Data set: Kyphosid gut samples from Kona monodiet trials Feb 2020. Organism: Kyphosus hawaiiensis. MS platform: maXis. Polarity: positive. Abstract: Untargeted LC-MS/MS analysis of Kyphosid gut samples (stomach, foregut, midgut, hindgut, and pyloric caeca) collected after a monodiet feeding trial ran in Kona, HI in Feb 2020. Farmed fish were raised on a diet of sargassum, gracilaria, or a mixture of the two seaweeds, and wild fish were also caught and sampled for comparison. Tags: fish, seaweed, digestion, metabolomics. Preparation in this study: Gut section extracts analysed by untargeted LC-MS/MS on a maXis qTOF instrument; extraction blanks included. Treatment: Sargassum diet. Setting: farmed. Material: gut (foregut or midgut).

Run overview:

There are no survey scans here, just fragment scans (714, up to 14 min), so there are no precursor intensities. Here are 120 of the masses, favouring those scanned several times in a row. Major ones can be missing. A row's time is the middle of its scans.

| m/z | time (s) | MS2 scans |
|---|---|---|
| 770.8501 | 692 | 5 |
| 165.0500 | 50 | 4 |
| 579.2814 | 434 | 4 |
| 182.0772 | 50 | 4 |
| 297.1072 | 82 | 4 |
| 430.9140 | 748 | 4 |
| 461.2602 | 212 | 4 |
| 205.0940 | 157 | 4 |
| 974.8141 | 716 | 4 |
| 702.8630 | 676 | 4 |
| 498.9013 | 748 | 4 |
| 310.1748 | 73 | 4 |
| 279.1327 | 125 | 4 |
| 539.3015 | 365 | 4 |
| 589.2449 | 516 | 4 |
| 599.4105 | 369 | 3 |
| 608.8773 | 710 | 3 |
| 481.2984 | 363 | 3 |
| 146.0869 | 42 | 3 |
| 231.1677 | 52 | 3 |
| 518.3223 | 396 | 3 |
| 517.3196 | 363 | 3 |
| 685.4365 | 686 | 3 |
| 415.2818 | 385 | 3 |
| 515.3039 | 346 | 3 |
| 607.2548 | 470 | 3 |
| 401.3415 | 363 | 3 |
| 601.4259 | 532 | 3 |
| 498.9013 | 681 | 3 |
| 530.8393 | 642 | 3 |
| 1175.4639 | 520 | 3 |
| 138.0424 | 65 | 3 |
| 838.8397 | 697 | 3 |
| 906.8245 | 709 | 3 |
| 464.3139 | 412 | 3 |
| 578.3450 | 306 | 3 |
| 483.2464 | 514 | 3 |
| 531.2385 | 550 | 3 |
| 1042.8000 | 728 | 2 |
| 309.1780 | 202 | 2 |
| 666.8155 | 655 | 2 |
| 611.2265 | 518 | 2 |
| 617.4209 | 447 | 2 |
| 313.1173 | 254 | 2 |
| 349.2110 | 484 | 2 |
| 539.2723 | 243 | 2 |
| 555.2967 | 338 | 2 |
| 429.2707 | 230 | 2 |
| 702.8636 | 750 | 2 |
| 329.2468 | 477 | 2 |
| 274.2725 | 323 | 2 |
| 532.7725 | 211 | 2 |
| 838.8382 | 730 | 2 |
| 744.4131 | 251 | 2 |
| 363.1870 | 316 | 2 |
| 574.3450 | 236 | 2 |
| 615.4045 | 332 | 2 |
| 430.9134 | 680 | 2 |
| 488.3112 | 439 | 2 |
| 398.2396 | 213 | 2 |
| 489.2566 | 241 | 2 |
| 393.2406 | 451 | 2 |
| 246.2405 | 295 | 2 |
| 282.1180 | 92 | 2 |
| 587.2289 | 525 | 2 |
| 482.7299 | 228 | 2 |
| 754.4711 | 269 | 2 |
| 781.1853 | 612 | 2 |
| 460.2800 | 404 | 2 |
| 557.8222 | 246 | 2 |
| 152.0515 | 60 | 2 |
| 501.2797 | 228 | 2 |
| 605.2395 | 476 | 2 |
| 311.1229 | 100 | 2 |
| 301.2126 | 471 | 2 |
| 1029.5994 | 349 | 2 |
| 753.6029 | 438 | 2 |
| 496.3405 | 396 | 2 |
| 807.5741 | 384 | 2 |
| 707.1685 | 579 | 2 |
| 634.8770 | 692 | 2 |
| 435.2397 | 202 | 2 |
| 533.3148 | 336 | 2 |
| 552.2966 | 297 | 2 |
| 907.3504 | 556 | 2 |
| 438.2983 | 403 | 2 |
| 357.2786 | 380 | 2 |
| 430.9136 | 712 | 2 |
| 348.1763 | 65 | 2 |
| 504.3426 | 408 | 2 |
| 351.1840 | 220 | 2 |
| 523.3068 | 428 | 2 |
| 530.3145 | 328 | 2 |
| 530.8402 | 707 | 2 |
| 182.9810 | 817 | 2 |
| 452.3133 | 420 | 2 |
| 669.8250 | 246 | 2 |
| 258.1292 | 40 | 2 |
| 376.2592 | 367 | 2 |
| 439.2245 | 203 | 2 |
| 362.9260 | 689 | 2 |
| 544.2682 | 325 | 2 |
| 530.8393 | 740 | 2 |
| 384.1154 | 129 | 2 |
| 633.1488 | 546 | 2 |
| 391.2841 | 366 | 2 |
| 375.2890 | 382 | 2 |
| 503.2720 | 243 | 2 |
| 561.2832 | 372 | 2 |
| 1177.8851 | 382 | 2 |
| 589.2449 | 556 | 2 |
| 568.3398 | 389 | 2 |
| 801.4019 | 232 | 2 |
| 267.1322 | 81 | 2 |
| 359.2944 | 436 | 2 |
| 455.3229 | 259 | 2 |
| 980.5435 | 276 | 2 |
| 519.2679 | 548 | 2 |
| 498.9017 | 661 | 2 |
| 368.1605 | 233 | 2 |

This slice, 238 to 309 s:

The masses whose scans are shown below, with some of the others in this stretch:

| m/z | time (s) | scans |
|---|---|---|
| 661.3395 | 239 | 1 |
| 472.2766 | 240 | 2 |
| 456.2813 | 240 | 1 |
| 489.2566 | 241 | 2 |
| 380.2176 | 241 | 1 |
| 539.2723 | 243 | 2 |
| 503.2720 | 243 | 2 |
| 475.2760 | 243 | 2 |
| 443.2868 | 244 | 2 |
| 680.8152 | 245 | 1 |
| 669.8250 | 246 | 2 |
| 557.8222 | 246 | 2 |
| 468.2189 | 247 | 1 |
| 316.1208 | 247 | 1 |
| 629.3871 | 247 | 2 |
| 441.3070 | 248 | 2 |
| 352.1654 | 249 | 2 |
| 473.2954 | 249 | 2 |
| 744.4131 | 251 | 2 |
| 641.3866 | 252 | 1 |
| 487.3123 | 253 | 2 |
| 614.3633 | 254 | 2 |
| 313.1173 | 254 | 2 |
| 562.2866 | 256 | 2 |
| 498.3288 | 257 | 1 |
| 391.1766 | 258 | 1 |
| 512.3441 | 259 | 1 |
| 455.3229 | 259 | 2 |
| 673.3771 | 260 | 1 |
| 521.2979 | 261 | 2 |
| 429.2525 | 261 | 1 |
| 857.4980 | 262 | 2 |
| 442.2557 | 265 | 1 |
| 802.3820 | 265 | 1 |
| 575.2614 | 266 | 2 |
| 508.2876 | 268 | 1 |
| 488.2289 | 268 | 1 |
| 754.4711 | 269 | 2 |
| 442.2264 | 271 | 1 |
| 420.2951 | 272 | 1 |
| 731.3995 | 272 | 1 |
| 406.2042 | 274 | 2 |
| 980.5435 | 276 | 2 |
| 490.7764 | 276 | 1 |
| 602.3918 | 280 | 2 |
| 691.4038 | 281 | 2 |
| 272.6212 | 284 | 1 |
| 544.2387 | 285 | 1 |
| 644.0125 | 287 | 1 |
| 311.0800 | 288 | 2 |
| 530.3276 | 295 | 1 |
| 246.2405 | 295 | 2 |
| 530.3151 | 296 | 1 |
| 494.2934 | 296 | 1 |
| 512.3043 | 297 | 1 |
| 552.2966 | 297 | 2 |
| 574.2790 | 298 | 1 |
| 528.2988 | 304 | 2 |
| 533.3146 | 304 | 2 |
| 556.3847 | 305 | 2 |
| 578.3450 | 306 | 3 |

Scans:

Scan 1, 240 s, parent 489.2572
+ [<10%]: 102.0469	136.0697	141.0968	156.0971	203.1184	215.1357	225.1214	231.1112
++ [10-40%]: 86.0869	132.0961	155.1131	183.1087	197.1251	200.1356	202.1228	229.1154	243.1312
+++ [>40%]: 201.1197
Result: Composition C21H37N4O9+; not identified further. This scan alone may not settle the call. Much of the strong signal is not assigned to this ion.

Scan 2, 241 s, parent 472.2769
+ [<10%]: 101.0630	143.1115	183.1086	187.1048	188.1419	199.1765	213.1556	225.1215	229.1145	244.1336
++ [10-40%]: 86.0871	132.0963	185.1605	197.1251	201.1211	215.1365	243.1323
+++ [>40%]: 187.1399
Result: Ion formula probably C21H38N5O7+. Another ion of the same compound would help confirm this. Much of the strong signal is not assigned to this ion.

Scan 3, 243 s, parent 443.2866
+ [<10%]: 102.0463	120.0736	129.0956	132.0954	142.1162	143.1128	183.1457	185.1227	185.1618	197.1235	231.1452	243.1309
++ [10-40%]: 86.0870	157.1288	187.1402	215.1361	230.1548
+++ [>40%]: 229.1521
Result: Ion formula probably C21H39N4O6+. Much of the strong signal is not assigned to this ion.

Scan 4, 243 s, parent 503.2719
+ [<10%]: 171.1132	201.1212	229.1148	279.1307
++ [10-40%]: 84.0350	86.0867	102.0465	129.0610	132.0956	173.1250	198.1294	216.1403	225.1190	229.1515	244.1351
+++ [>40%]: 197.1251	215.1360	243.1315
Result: Ion formula probably C22H39N4O9+. The call may need more than this one scan.

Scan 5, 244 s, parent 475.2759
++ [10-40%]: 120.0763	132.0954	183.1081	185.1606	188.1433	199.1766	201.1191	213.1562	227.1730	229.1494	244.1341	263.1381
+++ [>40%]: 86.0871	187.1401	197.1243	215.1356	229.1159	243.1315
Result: Ion formula probably C21H39N4O8+. The call may need more than this one scan. Much of the strong signal is not assigned to this ion.

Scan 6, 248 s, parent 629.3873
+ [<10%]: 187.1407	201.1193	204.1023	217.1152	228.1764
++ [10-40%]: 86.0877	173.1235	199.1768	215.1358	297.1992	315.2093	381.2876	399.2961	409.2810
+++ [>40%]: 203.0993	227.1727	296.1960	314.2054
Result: Ion C29H53N6O9+, likely [M+H]+ of C29H52N6O9; structure open.

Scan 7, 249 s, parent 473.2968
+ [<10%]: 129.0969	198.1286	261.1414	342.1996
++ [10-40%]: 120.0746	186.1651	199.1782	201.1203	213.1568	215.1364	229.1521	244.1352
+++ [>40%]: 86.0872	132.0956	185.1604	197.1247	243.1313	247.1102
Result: Composition C22H41N4O7+; not identified further. This scan alone may not settle the call. Much of the strong signal is not assigned to this ion.

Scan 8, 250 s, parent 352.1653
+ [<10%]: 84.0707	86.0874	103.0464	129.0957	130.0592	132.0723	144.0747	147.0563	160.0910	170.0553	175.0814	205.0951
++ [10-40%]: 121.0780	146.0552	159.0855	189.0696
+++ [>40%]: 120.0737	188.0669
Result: Composition C20H22N3O3+; not identified further. This scan alone may not settle the call. Much of the strong signal is not assigned to this ion.

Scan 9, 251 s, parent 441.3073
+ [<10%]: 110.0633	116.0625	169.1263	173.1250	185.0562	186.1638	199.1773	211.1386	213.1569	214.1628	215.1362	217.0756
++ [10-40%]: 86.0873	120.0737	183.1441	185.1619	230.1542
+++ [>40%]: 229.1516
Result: Ion C22H41N4O5+, likely [M+H]+ of C22H40N4O5; structure open. Much of the strong signal is not assigned to this ion.

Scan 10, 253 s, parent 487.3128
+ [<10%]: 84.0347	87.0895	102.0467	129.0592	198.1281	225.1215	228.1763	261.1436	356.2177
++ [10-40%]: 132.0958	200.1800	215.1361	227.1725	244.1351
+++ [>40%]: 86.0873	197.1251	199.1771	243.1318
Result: Ion C23H43N4O7+, likely [M+H]+ of C23H42N4O7; structure open. Much of the strong signal is not assigned to this ion.

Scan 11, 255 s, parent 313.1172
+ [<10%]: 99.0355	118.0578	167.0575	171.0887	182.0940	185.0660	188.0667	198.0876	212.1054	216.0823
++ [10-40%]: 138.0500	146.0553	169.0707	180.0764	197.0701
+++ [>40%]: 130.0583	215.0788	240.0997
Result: Ion formula probably C17H17N2O4+. This scan alone may not settle the call. Much of the strong signal is not assigned to this ion.

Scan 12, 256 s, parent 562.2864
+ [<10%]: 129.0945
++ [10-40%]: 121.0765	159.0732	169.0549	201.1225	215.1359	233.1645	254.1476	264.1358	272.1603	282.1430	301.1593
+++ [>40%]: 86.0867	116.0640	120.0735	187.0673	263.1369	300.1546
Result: Ion C27H40N5O8+, likely [M+H]+ of C27H39N5O8; structure open. This scan alone may not settle the call.
Annotated peaks: 233.1645 = C14H21N2O+ | 264.1358 = C15H20O4+• | 272.1603 = C12H22N3O4+ | 300.1546 = C13H22N3O5+
Candidates for C27H39N5O8 [M+H]+, with the chance of each: CC(C)CC(NC(=O)CNC(=O)C(N)CCC(=O)O)C(=O)NC(Cc1ccccc1)C(=O)N1CCCC1C(=O)O (in silico): 0.08 | CCC(C)C(NC(=O)CNC(=O)C(N)CCC(=O)O)C(=O)NC(Cc1ccccc1)C(=O)N1CCCC1C(=O)O (in silico): 0.04 | other: 0.88

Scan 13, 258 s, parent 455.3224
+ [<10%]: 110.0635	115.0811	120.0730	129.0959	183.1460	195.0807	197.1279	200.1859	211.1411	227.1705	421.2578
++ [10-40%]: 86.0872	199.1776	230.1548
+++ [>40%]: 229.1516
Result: Composition C23H43N4O5+; not identified further. Much of the strong signal is not assigned to this ion.

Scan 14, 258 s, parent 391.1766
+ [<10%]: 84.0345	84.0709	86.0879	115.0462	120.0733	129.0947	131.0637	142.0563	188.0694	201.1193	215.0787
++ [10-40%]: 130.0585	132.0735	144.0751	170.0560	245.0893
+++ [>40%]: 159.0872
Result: Tentatively H-trp-trp-oh, NC(Cc1c[nH]c2ccccc12)C(=O)NC(Cc1c[nH]c2ccccc12)C(=O)O or a related isomer (C22H22N4O3, [M+H]+).
Annotated peaks: 159.0872 = C5H11N4O2+ | 170.0560 = C6H8N3O3+

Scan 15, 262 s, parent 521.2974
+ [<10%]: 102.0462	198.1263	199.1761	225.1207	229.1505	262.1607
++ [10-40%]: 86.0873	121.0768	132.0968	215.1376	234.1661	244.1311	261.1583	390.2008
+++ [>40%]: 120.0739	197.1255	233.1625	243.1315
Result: Composition C26H41N4O7+; not identified further. This scan alone may not settle the call.

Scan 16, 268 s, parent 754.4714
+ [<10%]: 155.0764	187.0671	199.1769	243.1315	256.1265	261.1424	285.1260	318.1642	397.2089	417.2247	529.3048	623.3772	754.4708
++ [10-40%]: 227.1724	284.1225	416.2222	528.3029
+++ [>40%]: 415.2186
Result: Ion formula probably C36H64N7O10+.
Annotated peaks: 397.2089 = C18H29N4O6+ | 415.2186 = C18H31N4O7+ | 528.3029 = C24H42N5O8+ | 754.4708 = precursor

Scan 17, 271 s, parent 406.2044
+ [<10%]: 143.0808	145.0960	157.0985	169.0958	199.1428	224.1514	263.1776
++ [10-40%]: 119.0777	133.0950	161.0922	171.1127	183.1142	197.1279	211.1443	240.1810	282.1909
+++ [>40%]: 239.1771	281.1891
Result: By mass alone: 171.1127 C8H15N2O2+, 161.0922 C6H13N2O3+. No formula scored well. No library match.

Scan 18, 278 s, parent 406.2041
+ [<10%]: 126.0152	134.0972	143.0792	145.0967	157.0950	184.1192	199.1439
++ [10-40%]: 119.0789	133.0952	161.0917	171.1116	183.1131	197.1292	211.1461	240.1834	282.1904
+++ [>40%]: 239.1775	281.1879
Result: By mass alone: 161.0917 C6H13N2O3+, 145.0967 C6H13N2O2+. No formula scored well. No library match.

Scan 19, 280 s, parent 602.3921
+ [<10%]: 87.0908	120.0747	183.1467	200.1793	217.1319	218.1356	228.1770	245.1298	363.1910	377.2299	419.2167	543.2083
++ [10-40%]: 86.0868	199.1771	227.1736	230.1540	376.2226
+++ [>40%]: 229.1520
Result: Ion formula probably C32H52N5O6+. This scan alone may not settle the call.

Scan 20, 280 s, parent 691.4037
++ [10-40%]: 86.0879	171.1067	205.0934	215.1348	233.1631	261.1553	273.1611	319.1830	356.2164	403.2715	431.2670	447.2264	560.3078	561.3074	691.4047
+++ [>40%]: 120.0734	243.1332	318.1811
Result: Ion formula probably C34H55N6O9+.
Annotated peaks: 205.0934 = C6H13N4O4+ | 243.1332 = C11H19N2O4+ | 261.1553 = C10H21N4O4+ | 318.1811 = C17H24N3O3+ | 403.2715 = C22H35N4O3+ | 447.2264 = C24H33NO7+• | 560.3078 = C28H42N5O7+ (C6H13NO2 lost) | 691.4047 = precursor

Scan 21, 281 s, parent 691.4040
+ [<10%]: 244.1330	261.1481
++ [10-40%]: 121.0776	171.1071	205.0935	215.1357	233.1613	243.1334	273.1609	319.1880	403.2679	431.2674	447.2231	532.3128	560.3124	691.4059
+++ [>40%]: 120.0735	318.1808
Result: Ion formula probably C34H55N6O9+.
Annotated peaks: 205.0935 = C6H13N4O4+ | 233.1613 = C9H21N4O3+ | 243.1334 = C11H19N2O4+ | 244.1330 = C15H18NO2+ | 261.1481 = C16H21O3+ | 273.1609 = C16H21N2O2+ | 318.1808 = C17H24N3O3+ | 319.1880 = C15H23N6O2+ | 431.2674 = C25H37NO5+• | 447.2231 = C22H31N4O6+ | 532.3128 = C27H42N5O6+ (C7H13NO3 lost) | 560.3124 = C33H42N3O5+ | 691.4059 = precursor

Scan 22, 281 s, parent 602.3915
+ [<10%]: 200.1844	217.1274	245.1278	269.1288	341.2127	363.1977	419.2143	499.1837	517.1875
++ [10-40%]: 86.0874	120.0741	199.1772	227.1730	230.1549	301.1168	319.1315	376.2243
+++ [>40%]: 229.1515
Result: Ion formula probably C32H52N5O6+.

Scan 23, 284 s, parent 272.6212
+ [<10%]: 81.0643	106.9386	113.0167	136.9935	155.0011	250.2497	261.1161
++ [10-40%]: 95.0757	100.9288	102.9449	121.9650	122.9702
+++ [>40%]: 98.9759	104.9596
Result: Reads as inorganic or metal-containing ion.

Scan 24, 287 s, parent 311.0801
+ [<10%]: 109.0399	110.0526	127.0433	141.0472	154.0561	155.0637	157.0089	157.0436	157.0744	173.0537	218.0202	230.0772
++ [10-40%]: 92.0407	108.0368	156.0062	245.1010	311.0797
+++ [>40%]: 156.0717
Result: [M+H]+ of C12H14N4O4S; probably Sulfadimethoxine, COc1cc(NS(=O)(=O)c2ccc(N)cc2)nc(OC)n1 or a near isomer.
Annotated peaks: 141.0472 = C6H9N2S+ (C6H6N2O4 lost) | 155.0637 = C7H11N2S+ (C5H4N2O4 lost) | 311.0797 = precursor
Candidates for C12H14N4O4S [M+H]+, with the chance of each: Sulfadimethoxine, COc1cc(NS(=O)(=O)c2ccc(N)cc2)nc(OC)n1: 0.24 | Sulfadoxine, COc1ncnc(NS(=O)(=O)c2ccc(N)cc2)c1OC: 0.11 | sulphamoprine, COc1cc(OC)nc(NS(=O)(=O)c2ccc(N)cc2)n1: 0.03 | other: 0.62

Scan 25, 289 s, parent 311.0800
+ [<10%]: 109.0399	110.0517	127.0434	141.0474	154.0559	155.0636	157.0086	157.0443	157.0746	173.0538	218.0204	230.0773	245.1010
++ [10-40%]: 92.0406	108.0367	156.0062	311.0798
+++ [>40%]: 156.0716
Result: [M+H]+ of C12H14N4O4S; probably Sulfadimethoxine, COc1cc(NS(=O)(=O)c2ccc(N)cc2)nc(OC)n1 or a near isomer.
Annotated peaks: 141.0474 = C6H9N2S+ (C6H6N2O4 lost) | 155.0636 = C7H11N2S+ (C5H4N2O4 lost) | 311.0798 = precursor
Candidates for C12H14N4O4S [M+H]+, with the chance of each: Sulfadimethoxine, COc1cc(NS(=O)(=O)c2ccc(N)cc2)nc(OC)n1: 0.24 | Sulfadoxine, COc1ncnc(NS(=O)(=O)c2ccc(N)cc2)c1OC: 0.11 | sulphamoprine, COc1cc(OC)nc(NS(=O)(=O)c2ccc(N)cc2)n1: 0.03 | other: 0.62

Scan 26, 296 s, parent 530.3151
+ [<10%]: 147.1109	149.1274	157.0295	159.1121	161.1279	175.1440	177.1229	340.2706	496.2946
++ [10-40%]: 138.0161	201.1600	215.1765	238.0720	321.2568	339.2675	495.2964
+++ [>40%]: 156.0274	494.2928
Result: Ion C27H48NO7S+, likely [M+H]+ of C27H47NO7S; structure open. This scan alone may not settle the call.
Annotated peaks: 238.0720 = C11H12NO5+ | 321.2568 = C24H33+ | 339.2675 = C24H35O+ | 494.2928 = C27H44NO5S+ (2 H2O lost)
Candidates for C27H47NO7S [M+H]+, with the chance of each: CC(CCC(=O)NC(CO)CS(=O)(=O)O)C1CCC2C3CCC4CC(O)CCC4(C)C3CC(O)C12C: 0.11 | CC(CCC(=O)NC(CO)CS(=O)(=O)O)C1CCC2C3C(O)CC4CC(O)CCC4(C)C3CCC12C (in silico): 0.06 | CC(CCC(=O)NCC(O)CS(=O)(=O)O)C1CCC2C3C(O)CC4CC(O)CCC4(C)C3CCC12C (in silico): 0.03 | other: 0.80

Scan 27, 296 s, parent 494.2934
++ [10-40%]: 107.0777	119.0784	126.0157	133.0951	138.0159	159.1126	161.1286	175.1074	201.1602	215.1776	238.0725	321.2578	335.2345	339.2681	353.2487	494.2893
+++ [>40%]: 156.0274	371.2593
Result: Comes out with scan 26, and together they fit one molecule, C27H47NO7S, as [M+H]+ there and [M+H-2H2O]+ here. So this ion is probably C27H44NO5S+.

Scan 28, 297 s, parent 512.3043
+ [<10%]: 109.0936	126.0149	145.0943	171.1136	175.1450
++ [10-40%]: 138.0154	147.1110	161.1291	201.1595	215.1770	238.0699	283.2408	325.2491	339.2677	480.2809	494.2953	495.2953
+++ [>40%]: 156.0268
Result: Appears at about the same time as scan 26, and the two masses fit one molecule, C27H47NO7S, as [M+H]+ there and [M+H-H2O]+ here. So this ion is probably C27H46NO6S+.

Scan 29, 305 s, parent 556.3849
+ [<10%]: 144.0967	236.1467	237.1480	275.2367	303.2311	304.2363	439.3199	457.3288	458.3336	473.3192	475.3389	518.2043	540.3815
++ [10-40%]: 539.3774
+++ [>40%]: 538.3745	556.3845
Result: Ion formula probably C30H54NO8+.
Annotated peaks: 275.2367 = C19H31O+ | 303.2311 = C20H31O2+ | 538.3745 = C30H52NO7+ (H2O lost) | 556.3845 = precursor

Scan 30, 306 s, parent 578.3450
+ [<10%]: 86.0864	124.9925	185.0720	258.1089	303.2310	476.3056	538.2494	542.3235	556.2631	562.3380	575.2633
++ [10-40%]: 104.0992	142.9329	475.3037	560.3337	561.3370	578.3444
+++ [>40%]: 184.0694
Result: Ion formula probably C28H53NO9P+.

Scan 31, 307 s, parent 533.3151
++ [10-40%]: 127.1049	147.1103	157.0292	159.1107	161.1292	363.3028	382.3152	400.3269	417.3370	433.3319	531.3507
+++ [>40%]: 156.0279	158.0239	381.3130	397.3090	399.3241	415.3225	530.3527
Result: Ion formula probably C27H49O8S+. Much of the strong signal is not assigned to this ion.

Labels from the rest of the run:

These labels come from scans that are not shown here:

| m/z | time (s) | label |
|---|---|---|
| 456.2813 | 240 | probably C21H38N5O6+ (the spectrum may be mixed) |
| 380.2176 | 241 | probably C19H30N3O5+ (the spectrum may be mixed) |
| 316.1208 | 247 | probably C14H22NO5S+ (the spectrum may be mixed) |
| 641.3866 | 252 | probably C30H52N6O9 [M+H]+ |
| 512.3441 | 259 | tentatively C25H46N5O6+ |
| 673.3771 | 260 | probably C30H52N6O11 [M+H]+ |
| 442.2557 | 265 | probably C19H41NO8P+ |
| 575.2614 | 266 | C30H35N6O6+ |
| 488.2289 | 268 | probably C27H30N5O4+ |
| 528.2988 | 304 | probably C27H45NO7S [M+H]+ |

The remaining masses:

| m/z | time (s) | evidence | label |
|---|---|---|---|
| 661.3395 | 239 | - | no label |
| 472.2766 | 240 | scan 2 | tentatively C21H38N5O7+ (the spectrum may be mixed) |
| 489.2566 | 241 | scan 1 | probably C21H37N4O9+ (the spectrum may be mixed) |
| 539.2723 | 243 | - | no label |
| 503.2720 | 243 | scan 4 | tentatively C22H39N4O9+ |
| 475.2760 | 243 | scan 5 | tentatively C21H39N4O8+ (the spectrum may be mixed) |
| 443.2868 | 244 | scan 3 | tentatively C21H39N4O6+ (the spectrum may be mixed) |
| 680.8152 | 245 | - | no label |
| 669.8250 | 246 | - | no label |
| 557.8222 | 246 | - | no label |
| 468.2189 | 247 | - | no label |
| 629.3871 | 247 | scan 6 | probably C29H52N6O9 [M+H]+ |
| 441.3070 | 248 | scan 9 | probably C22H40N4O5 [M+H]+ (the spectrum may be mixed) |
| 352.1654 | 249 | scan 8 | probably C20H22N3O3+ (the spectrum may be mixed) |
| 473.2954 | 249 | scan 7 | probably C22H41N4O7+ (the spectrum may be mixed) |
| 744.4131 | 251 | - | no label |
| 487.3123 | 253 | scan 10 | probably C23H42N4O7 [M+H]+ (the spectrum may be mixed) |
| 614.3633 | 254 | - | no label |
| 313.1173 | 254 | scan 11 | tentatively C17H17N2O4+ (the spectrum may be mixed) |
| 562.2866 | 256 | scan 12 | probably C27H39N5O8 [M+H]+ |
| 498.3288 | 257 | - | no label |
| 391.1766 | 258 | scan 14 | tentatively H-trp-trp-oh or an isomer, C22H22N4O3 [M+H]+ |
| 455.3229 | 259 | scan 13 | probably C23H43N4O5+ (the spectrum may be mixed) |
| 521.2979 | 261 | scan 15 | probably C26H41N4O7+ |
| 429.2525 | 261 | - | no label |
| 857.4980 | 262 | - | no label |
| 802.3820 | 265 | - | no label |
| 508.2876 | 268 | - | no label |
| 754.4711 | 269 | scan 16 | tentatively C36H64N7O10+ |
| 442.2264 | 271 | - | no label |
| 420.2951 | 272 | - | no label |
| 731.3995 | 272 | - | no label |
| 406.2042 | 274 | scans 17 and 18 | no label |
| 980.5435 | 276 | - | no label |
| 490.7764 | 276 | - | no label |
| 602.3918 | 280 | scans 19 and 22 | tentatively C32H52N5O6+ |
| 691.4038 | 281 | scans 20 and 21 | tentatively C34H55N6O9+ |
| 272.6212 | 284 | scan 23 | probably an inorganic or metal-containing ion |
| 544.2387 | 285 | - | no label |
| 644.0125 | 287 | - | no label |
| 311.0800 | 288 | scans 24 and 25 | likely Sulfadimethoxine or an isomer, C12H14N4O4S [M+H]+, often an added standard |
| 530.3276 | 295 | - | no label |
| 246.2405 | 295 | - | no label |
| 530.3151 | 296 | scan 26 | probably C27H47NO7S [M+H]+ |
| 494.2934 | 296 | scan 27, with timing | probably [M+H-2H2O]+ of the molecule that gives 530.3151 (C27H47NO7S) |
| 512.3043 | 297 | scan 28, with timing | probably [M+H-H2O]+ of the molecule that gives 530.3151 (C27H47NO7S) |
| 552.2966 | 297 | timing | probably [M+Na]+ of the molecule that gives 530.3151 (C27H47NO7S) |
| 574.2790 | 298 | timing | probably [M+2Na-H]+ of the molecule that gives 530.3151 (C27H47NO7S) |
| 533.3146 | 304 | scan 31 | tentatively C27H49O8S+ (the spectrum may be mixed) |
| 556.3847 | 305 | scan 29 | tentatively C30H54NO8+ |
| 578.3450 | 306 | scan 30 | tentatively C28H53NO9P+ |

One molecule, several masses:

- At 296 s, 5 masses probably come from one molecule, C27H47NO7S: 530.3151 [M+H]+, 552.2966 [M+Na]+, 512.3043 [M+H-H2O]+, 494.2934 [M+H-2H2O]+ and 574.2790 [M+2Na-H]+.